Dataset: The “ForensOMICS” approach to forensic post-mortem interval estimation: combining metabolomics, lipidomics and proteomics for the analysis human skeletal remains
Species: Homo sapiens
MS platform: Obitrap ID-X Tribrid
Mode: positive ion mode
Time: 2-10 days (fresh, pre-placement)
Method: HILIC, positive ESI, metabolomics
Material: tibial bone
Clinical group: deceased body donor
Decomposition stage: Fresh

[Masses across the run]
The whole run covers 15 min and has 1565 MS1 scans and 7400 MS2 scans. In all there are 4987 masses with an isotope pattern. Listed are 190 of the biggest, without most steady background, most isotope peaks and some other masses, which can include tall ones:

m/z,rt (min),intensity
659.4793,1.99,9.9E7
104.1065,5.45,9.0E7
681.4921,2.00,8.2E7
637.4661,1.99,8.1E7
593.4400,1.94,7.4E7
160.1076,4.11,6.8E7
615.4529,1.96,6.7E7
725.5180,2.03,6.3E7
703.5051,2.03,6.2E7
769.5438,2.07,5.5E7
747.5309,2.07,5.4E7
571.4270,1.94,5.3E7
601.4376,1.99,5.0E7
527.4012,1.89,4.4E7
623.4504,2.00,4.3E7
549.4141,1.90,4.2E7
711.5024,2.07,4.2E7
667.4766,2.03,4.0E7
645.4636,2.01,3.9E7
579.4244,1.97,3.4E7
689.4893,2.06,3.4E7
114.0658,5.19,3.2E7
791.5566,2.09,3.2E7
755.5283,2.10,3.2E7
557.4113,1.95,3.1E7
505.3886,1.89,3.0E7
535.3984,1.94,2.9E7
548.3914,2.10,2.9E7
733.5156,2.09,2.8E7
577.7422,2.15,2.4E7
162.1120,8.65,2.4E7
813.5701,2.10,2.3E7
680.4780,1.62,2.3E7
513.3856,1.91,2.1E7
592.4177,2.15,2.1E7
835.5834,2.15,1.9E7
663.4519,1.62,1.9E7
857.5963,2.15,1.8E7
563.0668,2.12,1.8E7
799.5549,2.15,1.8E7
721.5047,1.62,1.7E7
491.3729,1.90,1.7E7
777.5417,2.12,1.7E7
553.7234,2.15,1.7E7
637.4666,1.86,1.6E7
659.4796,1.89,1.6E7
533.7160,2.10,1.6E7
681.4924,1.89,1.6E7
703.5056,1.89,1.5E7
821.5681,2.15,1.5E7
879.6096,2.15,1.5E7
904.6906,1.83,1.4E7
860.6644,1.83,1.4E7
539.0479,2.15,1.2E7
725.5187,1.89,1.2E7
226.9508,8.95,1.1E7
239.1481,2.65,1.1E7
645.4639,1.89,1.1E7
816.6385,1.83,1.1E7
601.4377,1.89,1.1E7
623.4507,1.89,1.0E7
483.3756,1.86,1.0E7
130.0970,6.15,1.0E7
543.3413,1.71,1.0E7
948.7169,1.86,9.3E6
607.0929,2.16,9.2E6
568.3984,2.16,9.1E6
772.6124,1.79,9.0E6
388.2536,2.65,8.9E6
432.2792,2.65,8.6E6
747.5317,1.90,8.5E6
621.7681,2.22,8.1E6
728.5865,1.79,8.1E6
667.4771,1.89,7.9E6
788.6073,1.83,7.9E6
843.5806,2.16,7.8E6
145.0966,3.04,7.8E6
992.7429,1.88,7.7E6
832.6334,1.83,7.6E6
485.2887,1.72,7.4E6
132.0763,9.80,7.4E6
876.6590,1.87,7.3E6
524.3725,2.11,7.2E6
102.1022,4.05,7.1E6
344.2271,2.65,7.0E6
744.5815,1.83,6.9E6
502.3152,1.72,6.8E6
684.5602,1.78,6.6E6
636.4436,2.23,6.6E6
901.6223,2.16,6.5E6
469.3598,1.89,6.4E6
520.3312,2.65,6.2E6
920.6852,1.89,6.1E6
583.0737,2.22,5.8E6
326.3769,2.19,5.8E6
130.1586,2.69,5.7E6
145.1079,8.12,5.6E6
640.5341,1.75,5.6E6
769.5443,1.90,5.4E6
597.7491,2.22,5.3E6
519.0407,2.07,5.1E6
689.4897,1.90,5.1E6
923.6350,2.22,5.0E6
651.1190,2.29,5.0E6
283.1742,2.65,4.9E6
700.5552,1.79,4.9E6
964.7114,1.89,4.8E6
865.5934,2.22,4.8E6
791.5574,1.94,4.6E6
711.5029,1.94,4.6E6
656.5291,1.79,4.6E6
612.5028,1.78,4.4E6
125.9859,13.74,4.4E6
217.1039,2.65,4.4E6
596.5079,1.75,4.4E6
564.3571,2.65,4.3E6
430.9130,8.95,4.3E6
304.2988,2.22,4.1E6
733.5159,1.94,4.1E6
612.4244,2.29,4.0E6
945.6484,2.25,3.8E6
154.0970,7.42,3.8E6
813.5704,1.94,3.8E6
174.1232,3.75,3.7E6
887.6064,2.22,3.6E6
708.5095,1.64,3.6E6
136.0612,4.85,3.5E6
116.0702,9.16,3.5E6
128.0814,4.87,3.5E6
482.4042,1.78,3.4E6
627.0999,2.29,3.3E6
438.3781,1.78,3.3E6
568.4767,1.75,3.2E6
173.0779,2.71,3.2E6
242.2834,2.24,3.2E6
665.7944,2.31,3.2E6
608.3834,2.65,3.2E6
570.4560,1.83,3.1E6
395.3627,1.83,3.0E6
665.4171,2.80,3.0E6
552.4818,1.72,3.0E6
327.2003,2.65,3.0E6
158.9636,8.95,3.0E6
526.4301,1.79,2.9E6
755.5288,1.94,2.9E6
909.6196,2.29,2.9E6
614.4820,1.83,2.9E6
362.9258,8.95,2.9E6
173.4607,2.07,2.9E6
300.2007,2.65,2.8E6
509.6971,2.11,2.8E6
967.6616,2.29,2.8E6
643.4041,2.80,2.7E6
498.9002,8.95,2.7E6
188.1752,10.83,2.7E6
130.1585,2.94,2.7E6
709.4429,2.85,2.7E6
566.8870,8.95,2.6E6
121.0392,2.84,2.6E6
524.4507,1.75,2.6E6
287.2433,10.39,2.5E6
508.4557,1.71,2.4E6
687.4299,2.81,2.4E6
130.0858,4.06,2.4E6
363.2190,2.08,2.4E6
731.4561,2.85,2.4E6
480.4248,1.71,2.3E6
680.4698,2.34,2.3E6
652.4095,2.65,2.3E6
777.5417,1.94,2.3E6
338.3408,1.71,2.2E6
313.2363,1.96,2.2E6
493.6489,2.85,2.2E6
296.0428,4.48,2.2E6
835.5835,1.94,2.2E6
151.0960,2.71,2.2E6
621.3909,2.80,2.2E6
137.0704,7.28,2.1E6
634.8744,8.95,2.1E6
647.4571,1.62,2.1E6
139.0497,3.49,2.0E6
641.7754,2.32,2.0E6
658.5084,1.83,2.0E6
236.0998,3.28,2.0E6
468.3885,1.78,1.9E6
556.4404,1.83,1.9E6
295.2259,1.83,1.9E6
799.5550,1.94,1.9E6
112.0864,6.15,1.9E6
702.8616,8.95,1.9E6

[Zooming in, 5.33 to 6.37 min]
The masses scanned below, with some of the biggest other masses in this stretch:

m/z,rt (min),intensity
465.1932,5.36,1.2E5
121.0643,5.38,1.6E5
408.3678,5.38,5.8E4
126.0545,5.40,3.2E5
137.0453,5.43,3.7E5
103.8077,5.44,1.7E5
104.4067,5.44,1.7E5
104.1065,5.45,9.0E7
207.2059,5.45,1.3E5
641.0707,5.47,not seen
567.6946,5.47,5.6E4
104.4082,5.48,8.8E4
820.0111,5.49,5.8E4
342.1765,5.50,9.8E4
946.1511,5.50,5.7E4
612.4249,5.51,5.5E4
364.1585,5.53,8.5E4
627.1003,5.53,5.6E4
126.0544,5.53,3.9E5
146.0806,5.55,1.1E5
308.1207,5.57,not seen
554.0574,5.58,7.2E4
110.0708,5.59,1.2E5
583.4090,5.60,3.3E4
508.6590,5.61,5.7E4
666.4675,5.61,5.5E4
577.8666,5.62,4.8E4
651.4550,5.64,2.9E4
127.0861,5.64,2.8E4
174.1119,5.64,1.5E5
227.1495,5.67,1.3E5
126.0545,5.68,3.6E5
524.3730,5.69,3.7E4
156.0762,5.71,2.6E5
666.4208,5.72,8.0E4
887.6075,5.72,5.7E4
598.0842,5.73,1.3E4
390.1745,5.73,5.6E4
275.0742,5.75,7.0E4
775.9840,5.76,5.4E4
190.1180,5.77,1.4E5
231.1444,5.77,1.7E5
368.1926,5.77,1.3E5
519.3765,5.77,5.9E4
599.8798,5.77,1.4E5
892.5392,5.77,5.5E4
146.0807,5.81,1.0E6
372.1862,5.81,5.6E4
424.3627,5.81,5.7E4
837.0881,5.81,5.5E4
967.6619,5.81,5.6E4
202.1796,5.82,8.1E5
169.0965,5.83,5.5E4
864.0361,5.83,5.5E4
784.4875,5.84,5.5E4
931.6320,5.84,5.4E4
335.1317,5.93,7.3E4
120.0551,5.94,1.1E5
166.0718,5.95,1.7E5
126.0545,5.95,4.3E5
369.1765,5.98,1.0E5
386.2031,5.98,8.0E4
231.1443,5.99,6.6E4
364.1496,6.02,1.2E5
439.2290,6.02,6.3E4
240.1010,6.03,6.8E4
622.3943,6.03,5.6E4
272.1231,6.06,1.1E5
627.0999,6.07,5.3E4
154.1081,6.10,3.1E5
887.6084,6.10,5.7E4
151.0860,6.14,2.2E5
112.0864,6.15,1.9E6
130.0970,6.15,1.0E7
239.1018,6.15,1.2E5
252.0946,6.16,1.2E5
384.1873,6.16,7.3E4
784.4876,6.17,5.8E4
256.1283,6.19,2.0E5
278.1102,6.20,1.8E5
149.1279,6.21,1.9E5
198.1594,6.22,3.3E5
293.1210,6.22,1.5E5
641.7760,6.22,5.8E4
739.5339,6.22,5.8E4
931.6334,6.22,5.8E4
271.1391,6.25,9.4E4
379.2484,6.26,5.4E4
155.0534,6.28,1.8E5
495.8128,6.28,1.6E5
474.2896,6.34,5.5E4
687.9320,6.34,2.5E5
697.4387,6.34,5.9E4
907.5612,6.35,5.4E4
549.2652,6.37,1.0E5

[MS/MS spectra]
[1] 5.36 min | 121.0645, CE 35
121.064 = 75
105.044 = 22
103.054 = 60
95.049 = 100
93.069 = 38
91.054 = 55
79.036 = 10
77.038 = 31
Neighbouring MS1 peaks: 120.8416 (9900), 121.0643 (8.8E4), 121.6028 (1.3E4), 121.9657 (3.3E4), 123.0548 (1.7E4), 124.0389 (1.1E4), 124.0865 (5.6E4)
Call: The ion is C8H9O+. Estimated probability 1.00.
Peak formulas, by exact mass:
- 77.038 C6H5+
- 91.054 C7H7+
- 93.069 C7H9+
- 95.049 C6H7O+
- 103.054 C8H7+
- 121.064 C8H9O+ precursor

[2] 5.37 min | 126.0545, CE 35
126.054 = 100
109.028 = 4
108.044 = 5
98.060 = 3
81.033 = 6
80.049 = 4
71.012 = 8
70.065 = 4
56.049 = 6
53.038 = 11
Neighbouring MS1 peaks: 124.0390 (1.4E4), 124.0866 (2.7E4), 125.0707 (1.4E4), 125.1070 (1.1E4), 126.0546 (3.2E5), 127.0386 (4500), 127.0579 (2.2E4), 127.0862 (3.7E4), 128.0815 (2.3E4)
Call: C6H8NO2+; most likely C6H7NO2 as [M+H]+. No structure assigned. Estimated probability 0.98.
Possible structures for C6H7NO2 [M+H]+ (probability):
- 0.06 2-methyl-4H-1,4-oxazepin-5-one, CC1=CNC(=O)C=CO1
- 0.04 Cc1occc(=O)c1N (in silico)
- 0.03 Cc1c(N)occc1=O (in silico)
- 0.87 not listed
Peak formulas, by exact mass:
- 53.038 C4H5+
- 56.049 C3H6N+
- 70.065 C4H8N+
- 71.012 C3H3O2+
- 80.049 C5H6N+
- 81.033 C5H5O+
- 98.060 C5H8NO+
- 108.044 C6H6NO+
- 109.028 C6H5O2+
- 126.054 C6H8NO2+ precursor

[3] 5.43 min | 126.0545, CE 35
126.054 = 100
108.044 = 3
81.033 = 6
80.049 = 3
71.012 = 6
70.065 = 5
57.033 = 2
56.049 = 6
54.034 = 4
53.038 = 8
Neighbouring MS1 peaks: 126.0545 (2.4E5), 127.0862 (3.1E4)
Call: C6H8NO2+; most likely C6H7NO2 as [M+H]+. No structure assigned. Estimated probability 0.99.
Possible structures for C6H7NO2 [M+H]+ (probability):
- 0.06 2-methyl-4H-1,4-oxazepin-5-one, CC1=CNC(=O)C=CO1
- 0.04 Cc1occc(=O)c1N (in silico)
- 0.03 Cc1c(N)occc1=O (in silico)
- 0.87 not listed
Peak formulas, by exact mass:
- 53.038 C4H5+
- 54.034 C3H4N+
- 56.049 C3H6N+
- 57.033 C3H5O+
- 70.065 C4H8N+
- 71.012 C3H3O2+
- 80.049 C5H6N+
- 81.033 C5H5O+
- 108.044 C6H6NO+
- 126.054 C6H8NO2+ precursor

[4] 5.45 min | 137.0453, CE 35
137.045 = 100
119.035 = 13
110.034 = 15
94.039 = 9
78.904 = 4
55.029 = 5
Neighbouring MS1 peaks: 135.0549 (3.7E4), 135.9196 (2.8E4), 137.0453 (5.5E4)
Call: C5H5N4O+; most likely C5H4N4O as [M+H]+. No structure assigned. Estimated probability 0.89.
Possible structures for C5H4N4O [M+H]+ (probability):
- 0.36 Hypoxanthine, Oc1ncnc2nc[nH]c12
- 0.20 Allopurinol, Oc1ncnc2n[nH]cc12
- 0.05 2-Hydroxypurine, O=c1ncc2[nH]cnc2[nH]1
- 0.39 not listed
Peak formulas, by exact mass:
- 55.029 C2H3N2+
- 94.039 C4H4N3+
- 110.034 C4H4N3O+
- 119.035 C5H3N4+
- 137.045 C5H5N4O+ precursor

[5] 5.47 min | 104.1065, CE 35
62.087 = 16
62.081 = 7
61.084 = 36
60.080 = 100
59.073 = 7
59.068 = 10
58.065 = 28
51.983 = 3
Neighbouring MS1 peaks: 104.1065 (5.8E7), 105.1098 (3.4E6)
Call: Best structure, with high confidence: Choline, C[N+](C)(C)CCO (C5H14NO, [M]+). Estimated probability 0.94. Class: Organonitrogen compounds.
Possible structures for C5H14NO [M]+ (probability):
- 0.94 Choline, C[N+](C)(C)CCO
- 0.06 not listed
Peak formulas, by exact mass:
- 58.065 C3H8N+ dimethyliminium
- 60.080 C3H10N+ protonated trimethylamine

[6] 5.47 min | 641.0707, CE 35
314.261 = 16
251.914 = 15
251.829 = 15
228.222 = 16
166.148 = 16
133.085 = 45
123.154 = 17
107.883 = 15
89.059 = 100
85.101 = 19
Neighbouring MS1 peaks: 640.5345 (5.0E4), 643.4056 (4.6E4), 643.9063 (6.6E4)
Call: Ranked ion formulas (unconfirmed): C15H31O23P2+, score 0.13.

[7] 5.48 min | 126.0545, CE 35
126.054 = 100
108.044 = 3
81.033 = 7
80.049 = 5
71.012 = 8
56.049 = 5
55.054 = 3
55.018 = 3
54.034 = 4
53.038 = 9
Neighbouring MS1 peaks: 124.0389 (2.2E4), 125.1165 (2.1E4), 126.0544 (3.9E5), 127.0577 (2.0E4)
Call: C6H8NO2+; most likely C6H7NO2 as [M+H]+. No structure assigned. Estimated probability 0.99.
Possible structures for C6H7NO2 [M+H]+ (probability):
- 0.06 2-methyl-4H-1,4-oxazepin-5-one, CC1=CNC(=O)C=CO1
- 0.04 Cc1occc(=O)c1N (in silico)
- 0.03 Cc1c(N)occc1=O (in silico)
- 0.87 not listed
Peak formulas, by exact mass:
- 53.038 C4H5+
- 54.034 C3H4N+
- 55.018 C3H3O+
- 55.054 C4H7+
- 56.049 C3H6N+
- 71.012 C3H3O2+
- 80.049 C5H6N+
- 81.033 C5H5O+
- 108.044 C6H6NO+
- 126.054 C6H8NO2+ precursor

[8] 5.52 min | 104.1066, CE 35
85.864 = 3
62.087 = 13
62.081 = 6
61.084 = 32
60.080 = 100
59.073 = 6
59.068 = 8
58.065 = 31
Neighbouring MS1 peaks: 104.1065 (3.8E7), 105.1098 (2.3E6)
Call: Best structure, with high confidence: Choline, C[N+](C)(C)CCO (C5H14NO, [M]+). Estimated probability 0.94. Class: Organonitrogen compounds.
Possible structures for C5H14NO [M]+ (probability):
- 0.94 Choline, C[N+](C)(C)CCO
- 0.06 not listed
Peak formulas, by exact mass:
- 58.065 C3H8N+ dimethyliminium
- 60.080 C3H10N+ protonated trimethylamine

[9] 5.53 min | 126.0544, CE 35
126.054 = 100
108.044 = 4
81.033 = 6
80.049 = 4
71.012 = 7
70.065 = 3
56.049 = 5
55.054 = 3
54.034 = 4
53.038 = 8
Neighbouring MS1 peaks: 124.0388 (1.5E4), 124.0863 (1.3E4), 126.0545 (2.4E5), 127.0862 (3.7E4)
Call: C6H8NO2+; most likely C6H7NO2 as [M+H]+. No structure assigned. Estimated probability 0.99.
Possible structures for C6H7NO2 [M+H]+ (probability):
- 0.06 2-methyl-4H-1,4-oxazepin-5-one, CC1=CNC(=O)C=CO1
- 0.04 Cc1occc(=O)c1N (in silico)
- 0.03 Cc1c(N)occc1=O (in silico)
- 0.87 not listed
Peak formulas, by exact mass:
- 53.038 C4H5+
- 54.034 C3H4N+
- 55.054 C4H7+
- 56.049 C3H6N+
- 70.065 C4H8N+
- 71.012 C3H3O2+
- 80.049 C5H6N+
- 81.033 C5H5O+
- 108.044 C6H6NO+
- 126.054 C6H8NO2+ precursor

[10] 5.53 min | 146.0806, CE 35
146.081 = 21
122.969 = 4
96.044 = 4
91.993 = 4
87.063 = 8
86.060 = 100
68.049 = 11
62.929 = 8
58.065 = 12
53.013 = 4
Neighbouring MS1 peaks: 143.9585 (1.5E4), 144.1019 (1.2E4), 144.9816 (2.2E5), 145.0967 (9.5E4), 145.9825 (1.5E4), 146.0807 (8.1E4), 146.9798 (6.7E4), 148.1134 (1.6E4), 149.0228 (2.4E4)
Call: C6H12NO3+; most likely C6H11NO3 as [M+H]+. No structure assigned. Estimated probability 0.95.
Possible structures for C6H11NO3 [M+H]+ (probability):
- 0.43 COC(=O)C1CC(O)CN1
- 0.57 not listed
Peak formulas, by exact mass:
- 58.065 C3H8N+
- 68.049 C4H6N+
- 86.060 C4H8NO+
- 146.081 C6H12NO3+ precursor

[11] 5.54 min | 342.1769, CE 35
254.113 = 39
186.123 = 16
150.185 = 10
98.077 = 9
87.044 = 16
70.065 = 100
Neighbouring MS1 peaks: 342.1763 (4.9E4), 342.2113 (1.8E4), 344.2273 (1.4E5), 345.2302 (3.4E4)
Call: No confident match or formula.

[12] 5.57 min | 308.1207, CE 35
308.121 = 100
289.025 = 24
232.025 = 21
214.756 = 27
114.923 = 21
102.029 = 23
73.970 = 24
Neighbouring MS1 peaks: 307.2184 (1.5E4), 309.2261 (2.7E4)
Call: Best ion formula, uncertain: C12H19N3NaO5+. This ion alone may not settle the call.

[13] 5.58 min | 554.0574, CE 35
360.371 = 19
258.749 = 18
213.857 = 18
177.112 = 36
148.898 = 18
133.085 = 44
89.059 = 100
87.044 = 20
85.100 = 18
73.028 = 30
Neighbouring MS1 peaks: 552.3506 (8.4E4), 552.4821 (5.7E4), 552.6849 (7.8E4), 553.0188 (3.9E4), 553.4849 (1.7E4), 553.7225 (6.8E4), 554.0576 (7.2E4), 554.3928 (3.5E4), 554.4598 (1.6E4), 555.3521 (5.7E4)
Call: Unassigned. The spectrum may be mixed.

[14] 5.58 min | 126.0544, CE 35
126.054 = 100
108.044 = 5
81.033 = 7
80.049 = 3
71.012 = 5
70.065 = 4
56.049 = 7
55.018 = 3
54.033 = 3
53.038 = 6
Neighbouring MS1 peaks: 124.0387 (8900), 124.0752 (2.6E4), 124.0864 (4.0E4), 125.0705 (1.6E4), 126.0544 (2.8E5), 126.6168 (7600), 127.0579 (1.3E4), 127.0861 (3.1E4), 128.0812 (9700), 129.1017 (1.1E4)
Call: C6H8NO2+; most likely C6H7NO2 as [M+H]+. No structure assigned. Estimated probability 0.99.
Possible structures for C6H7NO2 [M+H]+ (probability):
- 0.06 2-methyl-4H-1,4-oxazepin-5-one, CC1=CNC(=O)C=CO1
- 0.04 Cc1occc(=O)c1N (in silico)
- 0.03 Cc1c(N)occc1=O (in silico)
- 0.87 not listed
Peak formulas, by exact mass:
- 53.038 C4H5+
- 54.033 C3H4N+
- 55.018 C3H3O+
- 56.049 C3H6N+
- 70.065 C4H8N+
- 71.012 C3H3O2+
- 80.049 C5H6N+
- 81.033 C5H5O+
- 108.044 C6H6NO+
- 126.054 C6H8NO2+ precursor

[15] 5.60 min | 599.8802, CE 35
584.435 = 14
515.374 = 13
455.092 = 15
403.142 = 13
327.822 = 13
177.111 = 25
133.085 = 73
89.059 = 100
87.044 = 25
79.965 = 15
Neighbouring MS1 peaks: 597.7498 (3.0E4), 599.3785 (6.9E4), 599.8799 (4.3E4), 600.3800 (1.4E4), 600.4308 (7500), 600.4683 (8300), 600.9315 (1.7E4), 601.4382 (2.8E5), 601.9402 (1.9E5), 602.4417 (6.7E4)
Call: Unknown. The spectrum may be mixed.

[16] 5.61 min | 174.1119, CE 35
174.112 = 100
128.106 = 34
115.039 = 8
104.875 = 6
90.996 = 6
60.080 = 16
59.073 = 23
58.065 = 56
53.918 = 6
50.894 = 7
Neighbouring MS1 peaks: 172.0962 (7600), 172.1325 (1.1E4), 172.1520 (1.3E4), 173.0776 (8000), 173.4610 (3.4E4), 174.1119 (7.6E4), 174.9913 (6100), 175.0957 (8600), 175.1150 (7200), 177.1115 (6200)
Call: The ion is C8H16NO3+. Estimated probability 0.99.
Possible structures (probability):
- 0.08 5-oxo-2-(trimethylazaniumyl)pentanoate, C[N+](C)(C)C(CCC=O)C(=O)[O-] as [M+H]+
- 0.03 C[N+](C)(C)CC(=O)CCC(=O)O as [M]+ (in silico)
- 0.89 not listed
Peak formulas, by exact mass:
- 58.065 C3H8N+
- 60.080 C3H10N+
- 115.039 C5H7O3+
- 128.106 C7H14NO+
- 174.112 C8H16NO3+ precursor

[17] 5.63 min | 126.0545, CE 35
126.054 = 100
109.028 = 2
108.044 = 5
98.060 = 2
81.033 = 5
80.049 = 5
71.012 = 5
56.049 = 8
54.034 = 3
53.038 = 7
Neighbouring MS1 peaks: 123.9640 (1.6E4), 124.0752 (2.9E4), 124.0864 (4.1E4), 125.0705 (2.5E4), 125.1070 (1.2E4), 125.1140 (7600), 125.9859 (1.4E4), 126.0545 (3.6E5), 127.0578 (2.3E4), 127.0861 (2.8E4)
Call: C6H8NO2+; most likely C6H7NO2 as [M+H]+. No structure assigned. Estimated probability 0.99.
Possible structures for C6H7NO2 [M+H]+ (probability):
- 0.06 2-methyl-4H-1,4-oxazepin-5-one, CC1=CNC(=O)C=CO1
- 0.04 Cc1occc(=O)c1N (in silico)
- 0.03 Cc1c(N)occc1=O (in silico)
- 0.87 not listed
Peak formulas, by exact mass:
- 53.038 C4H5+
- 54.034 C3H4N+
- 56.049 C3H6N+
- 71.012 C3H3O2+
- 80.049 C5H6N+
- 81.033 C5H5O+
- 98.060 C5H8NO+
- 108.044 C6H6NO+
- 109.028 C6H5O2+
- 126.054 C6H8NO2+ precursor

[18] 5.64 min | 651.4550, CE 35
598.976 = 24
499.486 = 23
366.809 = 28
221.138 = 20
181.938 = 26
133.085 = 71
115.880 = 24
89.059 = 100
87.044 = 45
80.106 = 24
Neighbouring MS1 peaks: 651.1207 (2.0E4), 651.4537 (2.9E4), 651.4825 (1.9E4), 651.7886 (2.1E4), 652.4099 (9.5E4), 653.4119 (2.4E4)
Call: Unknown. The spectrum may be mixed.

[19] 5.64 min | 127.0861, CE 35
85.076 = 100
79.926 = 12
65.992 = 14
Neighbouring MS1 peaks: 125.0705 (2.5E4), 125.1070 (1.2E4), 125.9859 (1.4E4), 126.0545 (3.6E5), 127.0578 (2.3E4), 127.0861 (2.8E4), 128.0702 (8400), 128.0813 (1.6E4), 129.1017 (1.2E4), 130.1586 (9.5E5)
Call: C6H11N2O+; most likely C6H10N2O as [M+H]+. No structure assigned. Estimated probability 0.87.
Peak formulas, by exact mass:
- 85.076 C4H9N2+

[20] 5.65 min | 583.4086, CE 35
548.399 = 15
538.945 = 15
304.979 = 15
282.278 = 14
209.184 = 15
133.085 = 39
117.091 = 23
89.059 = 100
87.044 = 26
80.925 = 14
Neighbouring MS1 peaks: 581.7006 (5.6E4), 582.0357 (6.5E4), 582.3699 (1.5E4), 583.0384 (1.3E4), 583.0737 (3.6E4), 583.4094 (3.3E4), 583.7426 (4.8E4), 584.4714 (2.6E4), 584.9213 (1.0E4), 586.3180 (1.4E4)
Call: No annotation. The spectrum may be mixed.

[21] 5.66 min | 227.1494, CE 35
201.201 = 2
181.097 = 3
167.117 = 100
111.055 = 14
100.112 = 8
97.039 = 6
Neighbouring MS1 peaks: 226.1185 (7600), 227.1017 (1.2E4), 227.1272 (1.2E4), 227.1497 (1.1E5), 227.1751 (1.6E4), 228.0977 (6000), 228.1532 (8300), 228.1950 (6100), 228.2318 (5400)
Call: Best ion formula, uncertain: C10H19N4O2+. Estimated probability 0.83.
Peak formulas, by exact mass:
- 97.039 C4H5N2O+
- 100.112 C6H14N+
- 111.055 C5H7N2O+
- 167.117 C9H15N2O+

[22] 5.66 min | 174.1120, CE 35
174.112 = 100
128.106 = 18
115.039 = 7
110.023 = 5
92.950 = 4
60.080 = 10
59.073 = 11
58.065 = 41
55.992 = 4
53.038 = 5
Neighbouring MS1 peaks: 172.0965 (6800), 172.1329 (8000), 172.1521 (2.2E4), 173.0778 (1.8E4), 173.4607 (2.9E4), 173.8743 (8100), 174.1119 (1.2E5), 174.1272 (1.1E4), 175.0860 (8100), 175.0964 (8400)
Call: The ion is C8H16NO3+. Estimated probability 0.99.
Possible structures (probability):
- 0.08 5-oxo-2-(trimethylazaniumyl)pentanoate, C[N+](C)(C)C(CCC=O)C(=O)[O-] as [M+H]+
- 0.03 C[N+](C)(C)CC(=O)CCC(=O)O as [M]+ (in silico)
- 0.89 not listed
Peak formulas, by exact mass:
- 53.038 C4H5+
- 58.065 C3H8N+
- 60.080 C3H10N+
- 115.039 C5H7O3+
- 128.106 C7H14NO+
- 174.112 C8H16NO3+ precursor

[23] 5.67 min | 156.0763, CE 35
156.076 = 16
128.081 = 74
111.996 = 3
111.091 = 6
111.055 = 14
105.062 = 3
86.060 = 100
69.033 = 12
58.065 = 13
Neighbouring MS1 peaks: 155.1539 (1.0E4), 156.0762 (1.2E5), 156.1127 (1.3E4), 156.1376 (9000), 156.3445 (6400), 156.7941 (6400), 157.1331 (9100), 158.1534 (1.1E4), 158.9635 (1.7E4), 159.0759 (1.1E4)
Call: The ion is C6H10N3O2+. Estimated probability 1.00.
Peak formulas, by exact mass:
- 58.065 C3H8N+
- 69.033 C4H5O+
- 86.060 C4H8NO+
- 111.055 C5H7N2O+
- 128.081 C5H10N3O+
- 156.076 C6H10N3O2+ precursor

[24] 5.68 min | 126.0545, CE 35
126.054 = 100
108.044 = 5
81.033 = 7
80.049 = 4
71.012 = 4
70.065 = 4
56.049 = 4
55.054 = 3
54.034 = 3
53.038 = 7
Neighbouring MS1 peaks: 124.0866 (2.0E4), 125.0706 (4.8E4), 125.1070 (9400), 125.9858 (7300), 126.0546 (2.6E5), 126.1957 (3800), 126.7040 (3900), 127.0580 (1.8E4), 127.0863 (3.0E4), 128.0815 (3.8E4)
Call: The ion is C6H8NO2+. Estimated probability 1.00.
Peak formulas, by exact mass:
- 53.038 C4H5+
- 54.034 C3H4N+
- 55.054 C4H7+
- 56.049 C3H6N+
- 70.065 C4H8N+
- 71.012 C3H3O2+
- 80.049 C5H6N+
- 81.033 C5H5O+
- 108.044 C6H6NO+
- 126.054 C6H8NO2+ precursor

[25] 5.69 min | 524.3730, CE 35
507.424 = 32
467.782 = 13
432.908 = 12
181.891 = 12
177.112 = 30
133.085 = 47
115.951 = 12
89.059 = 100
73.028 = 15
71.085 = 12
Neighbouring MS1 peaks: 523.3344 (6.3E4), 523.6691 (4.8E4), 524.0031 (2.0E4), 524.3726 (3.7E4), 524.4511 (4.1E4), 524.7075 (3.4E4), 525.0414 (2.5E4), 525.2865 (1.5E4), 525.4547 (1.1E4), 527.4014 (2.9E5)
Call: Not annotated. The spectrum may be mixed.

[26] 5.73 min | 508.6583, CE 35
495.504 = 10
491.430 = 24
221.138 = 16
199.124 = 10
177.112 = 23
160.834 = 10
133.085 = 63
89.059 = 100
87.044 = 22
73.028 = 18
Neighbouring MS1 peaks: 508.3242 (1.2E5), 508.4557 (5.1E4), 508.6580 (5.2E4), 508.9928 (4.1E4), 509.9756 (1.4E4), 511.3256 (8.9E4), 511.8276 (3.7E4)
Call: Not annotated. The spectrum may be mixed.

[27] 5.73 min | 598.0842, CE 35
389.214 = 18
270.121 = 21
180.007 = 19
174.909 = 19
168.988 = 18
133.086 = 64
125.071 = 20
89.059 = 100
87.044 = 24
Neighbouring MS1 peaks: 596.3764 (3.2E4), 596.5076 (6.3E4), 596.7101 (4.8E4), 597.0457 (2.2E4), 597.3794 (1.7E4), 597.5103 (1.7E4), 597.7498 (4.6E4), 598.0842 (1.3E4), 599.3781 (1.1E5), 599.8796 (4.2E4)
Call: No annotation. The spectrum may be mixed.

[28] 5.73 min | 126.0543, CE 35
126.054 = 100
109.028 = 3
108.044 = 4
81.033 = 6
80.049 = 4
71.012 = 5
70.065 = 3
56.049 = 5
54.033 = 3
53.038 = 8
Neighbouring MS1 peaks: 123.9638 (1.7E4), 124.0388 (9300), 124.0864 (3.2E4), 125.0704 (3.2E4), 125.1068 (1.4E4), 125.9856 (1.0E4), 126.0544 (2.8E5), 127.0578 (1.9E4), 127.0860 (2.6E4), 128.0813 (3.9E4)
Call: The ion is C6H8NO2+. Estimated probability 1.00.
Peak formulas, by exact mass:
- 53.038 C4H5+
- 54.033 C3H4N+
- 56.049 C3H6N+
- 70.065 C4H8N+
- 71.012 C3H3O2+
- 80.049 C5H6N+
- 81.033 C5H5O+
- 108.044 C6H6NO+
- 109.028 C6H5O2+
- 126.054 C6H8NO2+ precursor

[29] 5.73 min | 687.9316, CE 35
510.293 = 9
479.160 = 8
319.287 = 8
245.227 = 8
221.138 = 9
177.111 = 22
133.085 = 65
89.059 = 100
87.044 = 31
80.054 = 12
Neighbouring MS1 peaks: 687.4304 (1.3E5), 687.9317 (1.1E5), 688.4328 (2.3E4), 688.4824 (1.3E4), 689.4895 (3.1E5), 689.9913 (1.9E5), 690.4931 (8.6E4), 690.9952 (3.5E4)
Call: No confident match or formula. The spectrum may be mixed.

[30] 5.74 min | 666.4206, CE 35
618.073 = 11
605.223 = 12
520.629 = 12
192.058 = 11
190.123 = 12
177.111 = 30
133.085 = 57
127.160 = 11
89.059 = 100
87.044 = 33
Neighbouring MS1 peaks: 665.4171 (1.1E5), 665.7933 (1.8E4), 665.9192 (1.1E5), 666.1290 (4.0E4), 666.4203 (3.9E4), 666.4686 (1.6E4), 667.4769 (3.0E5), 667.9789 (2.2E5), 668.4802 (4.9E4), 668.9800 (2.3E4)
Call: No annotation. The spectrum may be mixed.

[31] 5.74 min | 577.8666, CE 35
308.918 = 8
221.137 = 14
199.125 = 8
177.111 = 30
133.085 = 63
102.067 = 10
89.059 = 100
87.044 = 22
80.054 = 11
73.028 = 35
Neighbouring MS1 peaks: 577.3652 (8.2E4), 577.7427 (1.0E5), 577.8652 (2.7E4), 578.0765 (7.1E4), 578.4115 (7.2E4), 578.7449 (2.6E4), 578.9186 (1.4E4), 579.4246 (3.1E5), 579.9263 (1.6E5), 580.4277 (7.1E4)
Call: Unknown. The spectrum may be mixed.

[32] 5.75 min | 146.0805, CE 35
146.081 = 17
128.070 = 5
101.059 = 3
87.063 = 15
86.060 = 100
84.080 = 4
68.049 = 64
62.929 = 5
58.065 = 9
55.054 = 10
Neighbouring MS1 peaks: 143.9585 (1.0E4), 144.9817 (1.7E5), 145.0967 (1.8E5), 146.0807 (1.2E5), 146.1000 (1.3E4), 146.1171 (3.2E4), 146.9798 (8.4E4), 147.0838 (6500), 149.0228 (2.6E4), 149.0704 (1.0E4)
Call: The ion is C6H12NO3+. Estimated probability 1.00.
Peak formulas, by exact mass:
- 55.054 C4H7+
- 58.065 C3H8N+
- 68.049 C4H6N+
- 86.060 C4H8NO+
- 128.070 C6H10NO2+
- 146.081 C6H12NO3+ precursor

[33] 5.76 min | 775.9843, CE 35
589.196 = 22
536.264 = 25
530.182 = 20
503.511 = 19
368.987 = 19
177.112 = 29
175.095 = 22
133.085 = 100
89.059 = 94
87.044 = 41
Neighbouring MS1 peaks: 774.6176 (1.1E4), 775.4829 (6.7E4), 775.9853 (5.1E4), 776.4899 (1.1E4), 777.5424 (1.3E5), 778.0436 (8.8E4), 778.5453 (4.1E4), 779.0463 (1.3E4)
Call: Unknown. The spectrum may be mixed.

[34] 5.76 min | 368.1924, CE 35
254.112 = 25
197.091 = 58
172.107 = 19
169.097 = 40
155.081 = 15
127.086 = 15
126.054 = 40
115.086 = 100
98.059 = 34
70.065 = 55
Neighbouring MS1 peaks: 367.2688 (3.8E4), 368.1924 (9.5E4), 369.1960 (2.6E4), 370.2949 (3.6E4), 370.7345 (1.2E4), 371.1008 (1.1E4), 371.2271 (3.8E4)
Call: C16H26N5O5+; most likely C16H25N5O5 as [M+H]+. No structure assigned. Estimated probability 0.78.
Possible structures for C16H25N5O5 [M+H]+ (probability):
- 0.20 CC(NC(=O)C1CCCN1C=O)C(=O)NCC(=O)N1CCCC1C(N)=O (in silico)
- 0.80 not listed
Peak formulas, by exact mass:
- 70.065 C4H8N+
- 98.059 C5H8NO+
- 115.086 C5H11N2O+
- 126.054 C6H8NO2+
- 127.086 C6H11N2O+
- 155.081 C7H11N2O2+
- 169.097 C8H13N2O2+
- 172.107 C7H14N3O2+
- 197.091 C9H13N2O3+
- 254.112 C11H16N3O4+

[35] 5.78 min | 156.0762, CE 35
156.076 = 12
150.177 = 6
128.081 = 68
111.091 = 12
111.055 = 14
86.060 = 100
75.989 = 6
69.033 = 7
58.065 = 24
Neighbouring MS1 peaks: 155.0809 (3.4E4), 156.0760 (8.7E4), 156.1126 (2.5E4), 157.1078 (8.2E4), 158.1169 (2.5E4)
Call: The ion is C6H10N3O2+. Estimated probability 1.00.
Peak formulas, by exact mass:
- 58.065 C3H8N+
- 69.033 C4H5O+
- 86.060 C4H8NO+
- 111.055 C5H7N2O+
- 128.081 C5H10N3O+
- 156.076 C6H10N3O2+ precursor

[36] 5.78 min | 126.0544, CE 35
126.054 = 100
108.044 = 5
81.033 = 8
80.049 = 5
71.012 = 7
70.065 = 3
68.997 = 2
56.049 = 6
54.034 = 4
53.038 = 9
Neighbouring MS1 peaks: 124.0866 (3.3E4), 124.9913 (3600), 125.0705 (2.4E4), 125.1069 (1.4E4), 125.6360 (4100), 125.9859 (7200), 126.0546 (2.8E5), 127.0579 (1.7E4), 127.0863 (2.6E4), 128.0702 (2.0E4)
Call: The ion is C6H8NO2+. Estimated probability 1.00.
Peak formulas, by exact mass:
- 53.038 C4H5+
- 54.034 C3H4N+
- 56.049 C3H6N+
- 68.997 C3HO2+
- 70.065 C4H8N+
- 71.012 C3H3O2+
- 80.049 C5H6N+
- 81.033 C5H5O+
- 108.044 C6H6NO+
- 126.054 C6H8NO2+ precursor

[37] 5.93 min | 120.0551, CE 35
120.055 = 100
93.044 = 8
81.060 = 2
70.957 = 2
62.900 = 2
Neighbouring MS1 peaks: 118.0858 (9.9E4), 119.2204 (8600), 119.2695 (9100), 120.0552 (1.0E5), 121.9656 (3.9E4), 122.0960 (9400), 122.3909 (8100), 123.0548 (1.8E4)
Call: C6H6N3+; most likely C6H5N3 as [M+H]+. No structure assigned. Estimated probability 0.97.
Possible structures for C6H5N3 [M+H]+ (probability):
- 0.37 1H-imidazo[4,5-b]pyridine, c1cnc2nc[nH]c2c1
- 0.17 Pyrazolopyrimidine, c1cnc2ccnn2c1
- 0.04 imidazo[1,2-a]pyrazine, c1cn2ccnc2cn1
- 0.42 not listed
Peak formulas, by exact mass:
- 93.044 C5H5N2+
- 120.055 C6H6N3+ precursor

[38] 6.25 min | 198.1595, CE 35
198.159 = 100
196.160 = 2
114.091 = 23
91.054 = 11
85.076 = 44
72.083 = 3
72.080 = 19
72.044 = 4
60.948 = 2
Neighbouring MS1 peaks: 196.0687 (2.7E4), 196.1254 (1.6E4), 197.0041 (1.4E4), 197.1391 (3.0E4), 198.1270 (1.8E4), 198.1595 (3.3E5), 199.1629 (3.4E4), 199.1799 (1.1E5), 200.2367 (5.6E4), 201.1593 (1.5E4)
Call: The ion is C10H20N3O+. Estimated probability 0.97.
Peak formulas, by exact mass:
- 72.044 C3H6NO+
- 72.080 C4H10N+
- 85.076 C4H9N2+
- 91.054 C7H7+
- 114.091 C6H12NO+
- 198.159 C10H20N3O+ precursor

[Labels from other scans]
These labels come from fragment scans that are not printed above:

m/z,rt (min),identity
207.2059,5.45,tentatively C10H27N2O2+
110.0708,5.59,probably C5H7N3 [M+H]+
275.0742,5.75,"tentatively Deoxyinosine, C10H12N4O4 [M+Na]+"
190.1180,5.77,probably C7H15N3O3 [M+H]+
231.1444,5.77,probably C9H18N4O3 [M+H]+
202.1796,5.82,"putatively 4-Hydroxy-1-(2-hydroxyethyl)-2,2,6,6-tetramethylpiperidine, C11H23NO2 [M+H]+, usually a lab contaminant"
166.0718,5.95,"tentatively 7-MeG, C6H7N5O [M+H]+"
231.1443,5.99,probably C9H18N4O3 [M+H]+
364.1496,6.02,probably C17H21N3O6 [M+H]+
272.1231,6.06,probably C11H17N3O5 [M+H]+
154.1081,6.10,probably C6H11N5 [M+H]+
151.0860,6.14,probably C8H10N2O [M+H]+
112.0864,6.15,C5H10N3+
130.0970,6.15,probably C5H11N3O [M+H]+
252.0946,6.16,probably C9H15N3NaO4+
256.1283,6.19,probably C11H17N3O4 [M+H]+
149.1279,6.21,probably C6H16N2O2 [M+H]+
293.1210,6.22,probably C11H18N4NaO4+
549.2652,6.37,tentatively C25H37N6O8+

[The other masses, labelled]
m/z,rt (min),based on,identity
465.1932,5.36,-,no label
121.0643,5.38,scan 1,C8H9O+
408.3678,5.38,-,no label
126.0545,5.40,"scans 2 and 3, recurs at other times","probably C6H7NO2 [M+H]+ (perhaps background, or a peak's tail)"
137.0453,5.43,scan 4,probably C5H4N4O [M+H]+
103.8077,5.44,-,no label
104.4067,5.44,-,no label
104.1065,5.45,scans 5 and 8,"Choline, C5H14NO [M]+"
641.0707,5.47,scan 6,no label
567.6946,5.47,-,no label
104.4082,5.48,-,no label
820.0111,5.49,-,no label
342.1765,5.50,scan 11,no label
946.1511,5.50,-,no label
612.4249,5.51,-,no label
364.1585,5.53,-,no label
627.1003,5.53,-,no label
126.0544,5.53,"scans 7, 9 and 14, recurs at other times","probably C6H7NO2 [M+H]+ (perhaps background, or a peak's tail)"
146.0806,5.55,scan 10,probably C6H11NO3 [M+H]+
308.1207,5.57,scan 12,"tentatively C12H19N3NaO5+ (not in the survey scan, so doubtful)"
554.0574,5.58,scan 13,no label
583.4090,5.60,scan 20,no label
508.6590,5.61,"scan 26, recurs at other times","no label (perhaps background, or a peak's tail)"
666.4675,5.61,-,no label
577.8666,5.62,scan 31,no label
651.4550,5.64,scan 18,no label
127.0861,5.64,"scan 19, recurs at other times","probably C6H10N2O [M+H]+ (perhaps background, or a peak's tail)"
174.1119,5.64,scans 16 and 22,C8H16NO3+
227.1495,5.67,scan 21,tentatively C10H19N4O2+
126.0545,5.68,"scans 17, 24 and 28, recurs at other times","probably C6H7NO2 [M+H]+ (perhaps background, or a peak's tail)"
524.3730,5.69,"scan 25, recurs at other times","no label (perhaps background, or a peak's tail)"
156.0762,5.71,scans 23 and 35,C6H10N3O2+
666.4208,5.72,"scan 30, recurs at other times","no label (perhaps background, or a peak's tail)"
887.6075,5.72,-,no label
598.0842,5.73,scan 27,no label
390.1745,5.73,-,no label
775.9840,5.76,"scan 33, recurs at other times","no label (perhaps background, or a peak's tail)"
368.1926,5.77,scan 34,probably C16H25N5O5 [M+H]+
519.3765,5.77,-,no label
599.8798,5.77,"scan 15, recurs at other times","no label (perhaps background, or a peak's tail)"
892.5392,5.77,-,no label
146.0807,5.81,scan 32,C6H12NO3+
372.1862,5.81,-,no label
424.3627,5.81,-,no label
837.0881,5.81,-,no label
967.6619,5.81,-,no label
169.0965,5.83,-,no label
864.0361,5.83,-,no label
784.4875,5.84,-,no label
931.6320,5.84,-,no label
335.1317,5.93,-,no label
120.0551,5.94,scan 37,probably C6H5N3 [M+H]+
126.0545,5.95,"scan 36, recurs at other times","C6H8NO2+ (perhaps background, or a peak's tail)"
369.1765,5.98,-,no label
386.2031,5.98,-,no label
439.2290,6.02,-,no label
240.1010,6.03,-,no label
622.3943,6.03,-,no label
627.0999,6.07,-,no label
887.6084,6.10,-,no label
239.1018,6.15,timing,probably [M+H-NH3]+ of the molecule that gives 256.1283 (C11H17N3O4)
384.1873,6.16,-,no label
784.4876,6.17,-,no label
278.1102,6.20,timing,probably [M+Na]+ of the molecule that gives 256.1283 (C11H17N3O4)
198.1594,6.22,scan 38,C10H20N3O+
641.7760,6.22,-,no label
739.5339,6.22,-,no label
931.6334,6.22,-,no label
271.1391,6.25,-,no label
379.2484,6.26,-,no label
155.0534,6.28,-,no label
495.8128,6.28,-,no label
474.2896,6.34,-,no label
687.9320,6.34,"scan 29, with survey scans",probably an isotope peak of 687.4302
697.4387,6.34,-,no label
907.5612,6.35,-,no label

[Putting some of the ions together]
- At 6.19 min, 3 masses probably come from one molecule, C11H17N3O4: 256.1283 [M+H]+, 278.1102 [M+Na]+ and 239.1018 [M+H-NH3]+.